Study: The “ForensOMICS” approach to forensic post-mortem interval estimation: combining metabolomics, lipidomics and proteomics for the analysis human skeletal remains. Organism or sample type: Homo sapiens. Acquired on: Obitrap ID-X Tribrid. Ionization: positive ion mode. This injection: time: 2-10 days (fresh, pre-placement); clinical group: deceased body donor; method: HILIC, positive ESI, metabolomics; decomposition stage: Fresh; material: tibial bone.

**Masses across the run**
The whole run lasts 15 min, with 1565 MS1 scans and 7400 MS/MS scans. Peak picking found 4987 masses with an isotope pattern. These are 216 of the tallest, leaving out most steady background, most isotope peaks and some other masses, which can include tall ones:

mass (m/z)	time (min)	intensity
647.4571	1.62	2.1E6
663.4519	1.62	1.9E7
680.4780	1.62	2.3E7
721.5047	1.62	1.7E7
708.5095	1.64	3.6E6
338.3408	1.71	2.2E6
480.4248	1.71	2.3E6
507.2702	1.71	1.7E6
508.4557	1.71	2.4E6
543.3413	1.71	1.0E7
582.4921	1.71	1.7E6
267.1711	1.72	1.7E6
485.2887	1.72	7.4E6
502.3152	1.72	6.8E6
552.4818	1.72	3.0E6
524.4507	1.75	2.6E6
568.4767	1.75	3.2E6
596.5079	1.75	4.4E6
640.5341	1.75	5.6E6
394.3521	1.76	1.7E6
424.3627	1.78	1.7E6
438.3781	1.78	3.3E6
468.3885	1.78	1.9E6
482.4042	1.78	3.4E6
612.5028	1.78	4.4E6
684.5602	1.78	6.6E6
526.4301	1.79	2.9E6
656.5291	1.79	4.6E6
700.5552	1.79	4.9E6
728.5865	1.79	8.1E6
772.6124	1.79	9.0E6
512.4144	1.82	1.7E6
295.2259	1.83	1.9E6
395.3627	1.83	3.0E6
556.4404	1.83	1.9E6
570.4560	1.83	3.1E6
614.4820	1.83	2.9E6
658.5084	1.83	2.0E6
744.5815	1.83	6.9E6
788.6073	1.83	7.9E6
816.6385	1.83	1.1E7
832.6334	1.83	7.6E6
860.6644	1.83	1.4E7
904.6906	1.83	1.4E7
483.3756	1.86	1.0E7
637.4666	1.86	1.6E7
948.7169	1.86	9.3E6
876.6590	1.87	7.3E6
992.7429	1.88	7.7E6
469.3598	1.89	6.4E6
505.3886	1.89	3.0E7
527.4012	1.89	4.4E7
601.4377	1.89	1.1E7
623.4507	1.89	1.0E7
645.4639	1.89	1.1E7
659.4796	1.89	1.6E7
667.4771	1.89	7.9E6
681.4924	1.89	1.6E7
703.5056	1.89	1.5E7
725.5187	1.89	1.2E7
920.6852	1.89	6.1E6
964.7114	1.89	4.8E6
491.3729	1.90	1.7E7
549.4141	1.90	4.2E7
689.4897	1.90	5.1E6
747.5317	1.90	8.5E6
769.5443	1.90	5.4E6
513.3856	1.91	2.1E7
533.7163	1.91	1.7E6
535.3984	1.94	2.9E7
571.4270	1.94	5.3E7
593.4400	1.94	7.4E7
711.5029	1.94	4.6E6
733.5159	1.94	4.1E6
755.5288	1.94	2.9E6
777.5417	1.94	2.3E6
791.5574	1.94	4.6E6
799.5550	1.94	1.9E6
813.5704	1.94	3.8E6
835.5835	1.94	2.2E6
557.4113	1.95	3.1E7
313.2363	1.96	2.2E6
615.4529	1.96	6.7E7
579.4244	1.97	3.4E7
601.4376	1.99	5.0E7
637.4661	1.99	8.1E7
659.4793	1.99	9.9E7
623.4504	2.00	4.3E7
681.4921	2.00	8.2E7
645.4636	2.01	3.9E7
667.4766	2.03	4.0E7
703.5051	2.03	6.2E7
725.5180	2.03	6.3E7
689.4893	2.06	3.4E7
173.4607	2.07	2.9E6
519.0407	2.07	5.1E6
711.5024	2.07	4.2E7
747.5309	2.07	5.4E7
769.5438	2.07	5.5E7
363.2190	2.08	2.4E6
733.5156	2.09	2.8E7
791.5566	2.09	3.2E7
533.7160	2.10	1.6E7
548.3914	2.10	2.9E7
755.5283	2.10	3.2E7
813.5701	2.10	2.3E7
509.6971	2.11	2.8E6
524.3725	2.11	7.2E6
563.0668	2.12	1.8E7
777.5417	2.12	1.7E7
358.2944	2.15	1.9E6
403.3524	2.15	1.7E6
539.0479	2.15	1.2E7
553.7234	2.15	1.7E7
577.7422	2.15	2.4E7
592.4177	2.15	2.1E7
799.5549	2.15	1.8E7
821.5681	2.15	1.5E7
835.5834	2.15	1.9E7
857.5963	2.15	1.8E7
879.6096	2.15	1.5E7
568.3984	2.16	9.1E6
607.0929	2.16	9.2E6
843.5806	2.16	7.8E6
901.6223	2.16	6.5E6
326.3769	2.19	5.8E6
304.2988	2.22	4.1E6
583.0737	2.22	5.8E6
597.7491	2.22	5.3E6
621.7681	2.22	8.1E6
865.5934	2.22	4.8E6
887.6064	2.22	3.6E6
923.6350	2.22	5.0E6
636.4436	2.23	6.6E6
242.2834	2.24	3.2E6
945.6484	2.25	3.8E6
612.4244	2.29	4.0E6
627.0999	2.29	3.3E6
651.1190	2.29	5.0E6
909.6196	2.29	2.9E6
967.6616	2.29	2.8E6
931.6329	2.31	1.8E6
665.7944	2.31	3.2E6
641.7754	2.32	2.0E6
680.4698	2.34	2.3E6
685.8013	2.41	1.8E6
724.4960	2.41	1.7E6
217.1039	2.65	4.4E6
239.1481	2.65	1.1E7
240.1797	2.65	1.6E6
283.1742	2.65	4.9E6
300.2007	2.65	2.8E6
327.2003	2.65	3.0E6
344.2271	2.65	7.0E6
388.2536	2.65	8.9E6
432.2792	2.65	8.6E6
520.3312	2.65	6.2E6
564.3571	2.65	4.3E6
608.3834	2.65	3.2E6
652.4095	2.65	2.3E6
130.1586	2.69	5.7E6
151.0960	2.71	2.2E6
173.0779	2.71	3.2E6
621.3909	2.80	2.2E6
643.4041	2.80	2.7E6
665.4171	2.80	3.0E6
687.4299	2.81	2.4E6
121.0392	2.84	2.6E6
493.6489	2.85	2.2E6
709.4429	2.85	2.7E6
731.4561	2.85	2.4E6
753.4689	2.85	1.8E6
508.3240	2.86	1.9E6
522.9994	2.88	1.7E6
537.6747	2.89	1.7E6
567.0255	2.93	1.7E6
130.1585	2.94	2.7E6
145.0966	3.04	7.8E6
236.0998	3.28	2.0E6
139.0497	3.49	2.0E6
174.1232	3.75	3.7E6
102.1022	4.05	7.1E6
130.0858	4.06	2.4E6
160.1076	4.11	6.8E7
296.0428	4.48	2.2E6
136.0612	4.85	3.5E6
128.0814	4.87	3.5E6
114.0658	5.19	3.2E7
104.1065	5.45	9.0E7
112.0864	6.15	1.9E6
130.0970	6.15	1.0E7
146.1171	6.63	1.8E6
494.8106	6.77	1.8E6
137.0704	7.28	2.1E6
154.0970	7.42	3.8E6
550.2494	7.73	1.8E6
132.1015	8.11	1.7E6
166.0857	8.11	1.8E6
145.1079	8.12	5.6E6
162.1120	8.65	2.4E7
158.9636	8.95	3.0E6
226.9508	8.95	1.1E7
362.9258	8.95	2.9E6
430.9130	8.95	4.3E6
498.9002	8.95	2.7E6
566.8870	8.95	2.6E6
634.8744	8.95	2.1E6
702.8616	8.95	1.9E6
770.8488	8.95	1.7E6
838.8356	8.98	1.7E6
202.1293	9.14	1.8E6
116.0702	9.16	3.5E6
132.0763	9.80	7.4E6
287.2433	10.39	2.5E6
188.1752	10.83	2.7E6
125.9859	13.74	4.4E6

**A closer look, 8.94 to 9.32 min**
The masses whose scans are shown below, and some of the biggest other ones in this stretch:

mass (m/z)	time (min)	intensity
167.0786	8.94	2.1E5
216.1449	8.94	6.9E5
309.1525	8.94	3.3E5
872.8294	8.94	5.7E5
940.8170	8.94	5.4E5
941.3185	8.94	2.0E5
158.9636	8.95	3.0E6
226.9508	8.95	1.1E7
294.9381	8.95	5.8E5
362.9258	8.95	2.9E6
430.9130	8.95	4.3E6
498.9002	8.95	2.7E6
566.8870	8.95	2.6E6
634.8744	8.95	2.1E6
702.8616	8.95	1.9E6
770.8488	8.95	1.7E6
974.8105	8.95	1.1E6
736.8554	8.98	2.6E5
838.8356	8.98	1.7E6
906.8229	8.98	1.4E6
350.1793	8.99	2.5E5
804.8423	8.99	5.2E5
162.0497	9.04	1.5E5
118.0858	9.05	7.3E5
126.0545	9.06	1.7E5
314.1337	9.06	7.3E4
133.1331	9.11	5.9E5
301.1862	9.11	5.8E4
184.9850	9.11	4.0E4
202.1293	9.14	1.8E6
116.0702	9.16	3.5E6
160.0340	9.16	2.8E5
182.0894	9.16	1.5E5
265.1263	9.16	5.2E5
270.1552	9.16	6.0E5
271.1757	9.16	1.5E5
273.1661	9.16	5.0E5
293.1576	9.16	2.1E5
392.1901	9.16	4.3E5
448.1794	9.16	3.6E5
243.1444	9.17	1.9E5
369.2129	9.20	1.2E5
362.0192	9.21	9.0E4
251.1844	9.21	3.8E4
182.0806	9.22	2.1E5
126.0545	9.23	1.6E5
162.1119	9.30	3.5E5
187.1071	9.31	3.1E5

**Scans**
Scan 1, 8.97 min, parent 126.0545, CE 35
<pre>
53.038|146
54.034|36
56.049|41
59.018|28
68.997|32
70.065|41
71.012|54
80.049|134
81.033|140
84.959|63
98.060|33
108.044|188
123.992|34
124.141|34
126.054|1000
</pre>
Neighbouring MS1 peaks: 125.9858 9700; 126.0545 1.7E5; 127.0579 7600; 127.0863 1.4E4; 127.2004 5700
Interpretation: Ion formula C6H8NO2+; adduct and structure open. (p = 1.00).
Annotated peaks:
53.038 C4H5+ (loss of C2H3NO2)
54.034 C3H4N+ (loss of C3H4O2)
56.049 C3H6N+ (loss of C3H2O2)
68.997 C3HO2+ (loss of C3H7N)
70.065 C4H8N+ (loss of C2O2)
71.012 C3H3O2+ (loss of C3H5N)
80.049 C5H6N+ (loss of CH2O2)
81.033 C5H5O+ (loss of CH3NO)
98.060 C5H8NO+ (loss of CO)
108.044 C6H6NO+ (loss of H2O)
126.054 C6H8NO2+ precursor

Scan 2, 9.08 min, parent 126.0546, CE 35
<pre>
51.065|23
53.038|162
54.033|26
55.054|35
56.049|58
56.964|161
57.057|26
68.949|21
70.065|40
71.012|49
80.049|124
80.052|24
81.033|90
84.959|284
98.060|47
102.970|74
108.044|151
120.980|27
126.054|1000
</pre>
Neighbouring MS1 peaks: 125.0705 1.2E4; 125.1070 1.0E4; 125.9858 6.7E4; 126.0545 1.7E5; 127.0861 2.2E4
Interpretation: Likely formula C6H7NO2 ([M+H]+, ion C6H8NO2+). (p = 0.79).
Ranked candidates for C6H7NO2 [M+H]+:
7-methyl-4H-1,4-oxazepin-5-one, CC1=CC(=O)NC=CO1: 0.09
2-methyl-4H-1,4-oxazepin-5-one, CC1=CNC(=O)C=CO1: 0.06
Cc1occc(=O)c1N (in silico): 0.04
2-methyl-1,4-oxazepin-6-ol, CC1=CN=CC(O)=CO1: 0.03
Cc1c(N)occc1=O (in silico): 0.03
other: 0.75
Annotated peaks:
53.038 C4H5+ (loss of C2H3NO2)
54.033 C3H4N+ (loss of C3H4O2)
55.054 C4H7+ (loss of C2HNO2)
56.049 C3H6N+ (loss of C3H2O2)
70.065 C4H8N+ (loss of C2O2)
71.012 C3H3O2+ (loss of C3H5N)
80.049 C5H6N+ (loss of CH2O2)
81.033 C5H5O+ (loss of CH3NO)
98.060 C5H8NO+ (loss of CO)
108.044 C6H6NO+ (loss of H2O)
126.054 C6H8NO2+ precursor

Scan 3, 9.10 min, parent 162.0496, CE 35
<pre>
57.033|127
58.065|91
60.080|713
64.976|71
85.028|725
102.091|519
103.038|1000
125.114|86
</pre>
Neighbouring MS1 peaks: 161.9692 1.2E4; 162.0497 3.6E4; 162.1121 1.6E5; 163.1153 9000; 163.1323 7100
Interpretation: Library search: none. No confident formula. The spectrum may be mixed.

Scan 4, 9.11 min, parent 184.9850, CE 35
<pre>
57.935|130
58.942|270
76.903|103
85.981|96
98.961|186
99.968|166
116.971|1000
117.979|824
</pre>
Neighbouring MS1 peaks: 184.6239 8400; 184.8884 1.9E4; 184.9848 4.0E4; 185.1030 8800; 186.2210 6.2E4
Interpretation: Reads as inorganic or metal-containing ion. (p = 0.80)

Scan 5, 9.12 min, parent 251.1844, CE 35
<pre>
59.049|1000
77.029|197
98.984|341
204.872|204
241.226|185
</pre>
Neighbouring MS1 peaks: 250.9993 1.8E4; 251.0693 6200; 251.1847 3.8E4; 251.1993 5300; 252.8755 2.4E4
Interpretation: Best ion formula, uncertain: C12H27O5+. (p = 0.73).
Ranked candidates for C12H26O5 [M+H]+:
Tetrapropylene glycol, CC(O)COC(C)COC(C)COC(C)CO: 0.40
other: 0.60
Annotated peaks:
59.049 C3H7O+ (loss of C9H20O4)

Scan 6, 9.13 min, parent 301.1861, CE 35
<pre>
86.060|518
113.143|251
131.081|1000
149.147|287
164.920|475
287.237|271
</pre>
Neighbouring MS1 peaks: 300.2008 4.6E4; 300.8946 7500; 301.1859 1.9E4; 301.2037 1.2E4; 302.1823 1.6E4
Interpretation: Likely formula C13H24N4O4 ([M+H]+, ion C13H25N4O4+). (p = 0.93) Likely class: Carboxylic acids and derivatives. This scan alone may not settle the call. The spectrum may be mixed.
Ranked candidates for C13H24N4O4 [M+H]+:
CC(C)CC(N)C(=O)NCC(=O)N1CC(O)CC1C(N)=O (in silico): 0.13
CCC(C)C(N)C(=O)NCC(=O)N1CC(O)CC1C(N)=O (in silico): 0.07
other: 0.80
Annotated peaks:
86.060 C4H8NO+
131.081 C5H11N2O2+ (loss of C8H14N2O2)

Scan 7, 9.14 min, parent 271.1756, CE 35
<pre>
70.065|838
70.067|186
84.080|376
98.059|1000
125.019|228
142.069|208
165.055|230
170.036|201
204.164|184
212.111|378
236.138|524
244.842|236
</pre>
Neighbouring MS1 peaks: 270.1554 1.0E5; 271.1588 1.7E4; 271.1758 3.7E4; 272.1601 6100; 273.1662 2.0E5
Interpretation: Best ion formula, uncertain: C12H23N4O3+. This ion alone may not settle the call. (p = 0.75).
Annotated peaks:
70.065 C4H8N+
84.080 C5H10N+ (loss of C7H13N3O3)
98.059 C5H8NO+ (loss of C7H15N3O2)
236.138 C12H18N3O2+ (loss of H2O + NH3)

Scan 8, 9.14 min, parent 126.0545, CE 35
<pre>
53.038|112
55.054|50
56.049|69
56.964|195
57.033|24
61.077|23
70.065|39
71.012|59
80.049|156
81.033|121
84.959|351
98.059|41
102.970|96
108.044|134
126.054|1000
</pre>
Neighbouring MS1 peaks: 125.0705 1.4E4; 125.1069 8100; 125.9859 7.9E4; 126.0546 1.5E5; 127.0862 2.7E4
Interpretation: Likely formula C6H7NO2 ([M+H]+, ion C6H8NO2+). (p = 0.76).
Ranked candidates for C6H7NO2 [M+H]+:
2-methyl-4H-1,4-oxazepin-5-one, CC1=CNC(=O)C=CO1: 0.05
5-hydroxy-2-methyl-3H-pyridin-4-one, CC1=NC=C(O)C(=O)C1: 0.04
5-hydroxy-6-methyl-3H-pyridin-4-one, CC1=C(O)C(=O)CC=N1: 0.03
other: 0.88
Annotated peaks:
53.038 C4H5+ (loss of C2H3NO2)
55.054 C4H7+ (loss of C2HNO2)
56.049 C3H6N+ (loss of C3H2O2)
57.033 C3H5O+ (loss of C3H3NO)
70.065 C4H8N+ (loss of C2O2)
71.012 C3H3O2+ (loss of C3H5N)
80.049 C5H6N+ (loss of CH2O2)
81.033 C5H5O+ (loss of CH3NO)
98.059 C5H8NO+ (loss of CO)
108.044 C6H6NO+ (loss of H2O)
126.054 C6H8NO2+ precursor

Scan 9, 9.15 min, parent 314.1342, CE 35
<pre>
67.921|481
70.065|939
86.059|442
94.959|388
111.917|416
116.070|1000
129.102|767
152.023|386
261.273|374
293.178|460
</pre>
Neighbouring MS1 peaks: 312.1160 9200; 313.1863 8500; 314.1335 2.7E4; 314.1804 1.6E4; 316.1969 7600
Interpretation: Best ion formula, uncertain: C13H20N3O6+. This scan alone may not settle the call. (p = 0.72).
Annotated peaks:
70.065 C4H8N+
86.059 C4H8NO+
116.070 C5H10NO2+ (loss of C8H10N2O4)
129.102 C6H13N2O+ (loss of C7H7NO5)

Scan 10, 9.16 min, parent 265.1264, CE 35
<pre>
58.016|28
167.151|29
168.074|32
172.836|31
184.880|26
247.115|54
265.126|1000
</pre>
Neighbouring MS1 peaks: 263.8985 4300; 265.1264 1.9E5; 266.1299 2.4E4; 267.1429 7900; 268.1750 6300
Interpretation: Likely formula C10H18N4O3 ([M+Na]+, ion C10H18N4NaO3+). This ion alone may not settle the call. (p = 0.93).
Annotated peaks:
168.074 C5H11N3NaO2+ (loss of C5H7NO)
247.115 C10H16N4NaO2+ (loss of H2O)
265.126 C10H18N4NaO3+ precursor

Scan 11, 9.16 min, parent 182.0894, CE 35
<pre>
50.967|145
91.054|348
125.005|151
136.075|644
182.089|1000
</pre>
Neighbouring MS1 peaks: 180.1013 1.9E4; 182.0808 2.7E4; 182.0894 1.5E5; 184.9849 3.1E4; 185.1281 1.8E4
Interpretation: Ion formula C6H13N3NaO2+; adduct and structure open. This ion alone may not settle the call.

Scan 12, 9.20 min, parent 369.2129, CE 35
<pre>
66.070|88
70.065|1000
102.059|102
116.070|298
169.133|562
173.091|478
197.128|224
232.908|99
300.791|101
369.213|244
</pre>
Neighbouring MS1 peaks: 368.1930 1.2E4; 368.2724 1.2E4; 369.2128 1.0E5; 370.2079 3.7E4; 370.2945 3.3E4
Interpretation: [M+H]+ of C17H28N4O5; probably Pro-Val-Gly-Pro, CC(C)C(NC(=O)C1CCCN1)C(=O)NCC(=O)N1CCCC1C(=O)O or a near isomer. (p = 0.71). Likely class: Polypeptides.
Annotated peaks:
70.065 C4H8N+
116.070 C5H10NO2+
169.133 C9H17N2O+
173.091 C7H13N2O3+ (loss of C10H16N2O2)
197.128 C10H17N2O2+ (loss of C7H12N2O3)
369.213 C17H29N4O5+ precursor

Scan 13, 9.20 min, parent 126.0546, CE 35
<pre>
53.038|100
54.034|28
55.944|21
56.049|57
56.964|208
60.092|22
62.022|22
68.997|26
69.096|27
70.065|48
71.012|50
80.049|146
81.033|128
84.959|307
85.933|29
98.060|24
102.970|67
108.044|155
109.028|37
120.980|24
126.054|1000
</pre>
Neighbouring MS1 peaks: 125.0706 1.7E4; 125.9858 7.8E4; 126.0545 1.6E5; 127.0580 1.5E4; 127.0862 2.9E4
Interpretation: Ion formula C6H8NO2+; adduct and structure open. May be an in-source fragment. (p = 0.98).
Annotated peaks:
53.038 C4H5+ (loss of C2H3NO2)
54.034 C3H4N+ (loss of C3H4O2)
56.049 C3H6N+ (loss of C3H2O2)
68.997 C3HO2+ (loss of C3H7N)
70.065 C4H8N+ (loss of C2O2)
71.012 C3H3O2+ (loss of C3H5N)
80.049 C5H6N+ (loss of CH2O2)
81.033 C5H5O+ (loss of CH3NO)
98.060 C5H8NO+ (loss of CO)
108.044 C6H6NO+ (loss of H2O)
109.028 C6H5O2+ (loss of NH3)
126.054 C6H8NO2+ precursor

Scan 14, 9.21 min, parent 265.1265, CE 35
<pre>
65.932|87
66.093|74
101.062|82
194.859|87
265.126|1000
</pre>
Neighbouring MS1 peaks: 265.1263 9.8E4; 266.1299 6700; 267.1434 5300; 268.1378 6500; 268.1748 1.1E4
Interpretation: Ion formula C10H18N4NaO3+; adduct and structure open. This ion alone may not settle the call.

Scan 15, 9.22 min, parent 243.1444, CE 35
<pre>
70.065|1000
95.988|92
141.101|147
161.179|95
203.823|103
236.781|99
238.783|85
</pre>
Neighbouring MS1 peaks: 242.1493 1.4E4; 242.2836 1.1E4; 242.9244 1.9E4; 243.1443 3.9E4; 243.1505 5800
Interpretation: Elutes with scan 10, and the two masses fit one molecule, C10H18N4O3, as [M+Na]+ there and [M+H]+ here. So this ion is probably C10H19N4O3+.
Annotated peaks:
70.065 C4H8N+ (loss of C6H11N3O3)
141.101 C7H13N2O+ (loss of C3H6N2O2)

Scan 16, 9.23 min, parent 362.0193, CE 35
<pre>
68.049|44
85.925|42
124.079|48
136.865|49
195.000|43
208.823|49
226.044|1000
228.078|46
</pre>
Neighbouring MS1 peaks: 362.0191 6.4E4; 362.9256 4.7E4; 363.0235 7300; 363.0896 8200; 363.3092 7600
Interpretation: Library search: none. Candidate ion formulas, none certain: C11H13N3O7PS+, score 0.10.

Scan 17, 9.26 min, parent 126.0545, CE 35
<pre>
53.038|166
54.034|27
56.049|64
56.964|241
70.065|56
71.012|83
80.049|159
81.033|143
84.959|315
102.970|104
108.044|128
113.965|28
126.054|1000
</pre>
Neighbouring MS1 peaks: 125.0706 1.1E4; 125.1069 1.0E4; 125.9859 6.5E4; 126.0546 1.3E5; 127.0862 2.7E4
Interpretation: Ion formula C6H8NO2+; adduct and structure open. May be an in-source fragment. (p = 0.98).
Annotated peaks:
53.038 C4H5+ (loss of C2H3NO2)
54.034 C3H4N+ (loss of C3H4O2)
56.049 C3H6N+ (loss of C3H2O2)
70.065 C4H8N+ (loss of C2O2)
71.012 C3H3O2+ (loss of C3H5N)
80.049 C5H6N+ (loss of CH2O2)
81.033 C5H5O+ (loss of CH3NO)
108.044 C6H6NO+ (loss of H2O)
126.054 C6H8NO2+ precursor

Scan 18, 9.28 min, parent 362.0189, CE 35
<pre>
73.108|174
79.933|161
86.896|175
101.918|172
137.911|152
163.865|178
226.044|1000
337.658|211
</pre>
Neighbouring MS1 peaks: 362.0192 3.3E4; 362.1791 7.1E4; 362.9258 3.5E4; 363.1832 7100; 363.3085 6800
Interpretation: Reads as inorganic or metal-containing ion. (p = 0.65) The spectrum may be mixed.

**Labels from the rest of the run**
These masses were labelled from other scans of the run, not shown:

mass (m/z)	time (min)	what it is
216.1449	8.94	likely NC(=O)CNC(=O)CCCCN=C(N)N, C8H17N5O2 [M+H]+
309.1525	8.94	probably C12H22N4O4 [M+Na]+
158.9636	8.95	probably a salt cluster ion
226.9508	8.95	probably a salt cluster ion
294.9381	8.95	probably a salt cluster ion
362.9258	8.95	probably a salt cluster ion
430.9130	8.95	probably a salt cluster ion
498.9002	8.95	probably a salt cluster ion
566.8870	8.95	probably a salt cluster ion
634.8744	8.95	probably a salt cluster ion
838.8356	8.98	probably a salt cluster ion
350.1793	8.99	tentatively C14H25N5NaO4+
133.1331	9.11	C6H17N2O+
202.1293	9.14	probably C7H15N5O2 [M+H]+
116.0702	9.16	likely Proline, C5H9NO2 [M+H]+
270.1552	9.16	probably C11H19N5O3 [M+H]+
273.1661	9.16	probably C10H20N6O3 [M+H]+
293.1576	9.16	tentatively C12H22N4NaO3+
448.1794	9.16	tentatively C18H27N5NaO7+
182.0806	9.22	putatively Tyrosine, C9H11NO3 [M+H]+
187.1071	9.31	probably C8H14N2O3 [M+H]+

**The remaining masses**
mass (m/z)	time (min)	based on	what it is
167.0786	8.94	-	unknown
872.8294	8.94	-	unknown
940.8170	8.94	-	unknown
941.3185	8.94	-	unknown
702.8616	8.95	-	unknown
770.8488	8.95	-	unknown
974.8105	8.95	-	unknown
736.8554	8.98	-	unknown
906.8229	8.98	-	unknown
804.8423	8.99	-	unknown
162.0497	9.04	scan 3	unknown
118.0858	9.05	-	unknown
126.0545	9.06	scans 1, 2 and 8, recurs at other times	probably C6H7NO2 [M+H]+ (perhaps background, or a peak's tail)
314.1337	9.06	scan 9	tentatively C13H20N3O6+
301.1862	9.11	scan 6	probably C13H24N4O4 [M+H]+ (the spectrum may be mixed)
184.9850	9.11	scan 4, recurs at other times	probably an inorganic or metal-containing ion (perhaps background, or a peak's tail)
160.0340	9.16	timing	probably [M+2Na-H]+ of the molecule that gives 116.0702 (likely Proline)
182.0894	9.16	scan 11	probably C6H13N3NaO2+
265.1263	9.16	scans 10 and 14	probably C10H18N4O3 [M+Na]+
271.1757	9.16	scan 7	tentatively C12H23N4O3+
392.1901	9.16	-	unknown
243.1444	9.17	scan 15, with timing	probably [M+H]+ of the molecule that gives 265.1263 (C10H18N4O3)
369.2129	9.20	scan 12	likely Pro-Val-Gly-Pro or an isomer, C17H28N4O5 [M+H]+
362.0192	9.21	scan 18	probably an inorganic or metal-containing ion
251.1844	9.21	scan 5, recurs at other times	tentatively C12H27O5+ (perhaps background, or a peak's tail)
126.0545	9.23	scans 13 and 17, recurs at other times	C6H8NO2+ (perhaps background, or a peak's tail)
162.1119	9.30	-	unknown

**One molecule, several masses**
- At 9.16 min, 2 masses probably come from one molecule, likely Proline (C5H9NO2): 116.0702 [M+H]+ and 160.0340 [M+2Na-H]+.
- At 9.16 min, 2 masses probably come from one molecule, C10H18N4O3: 265.1263 [M+Na]+ and 243.1444 [M+H]+.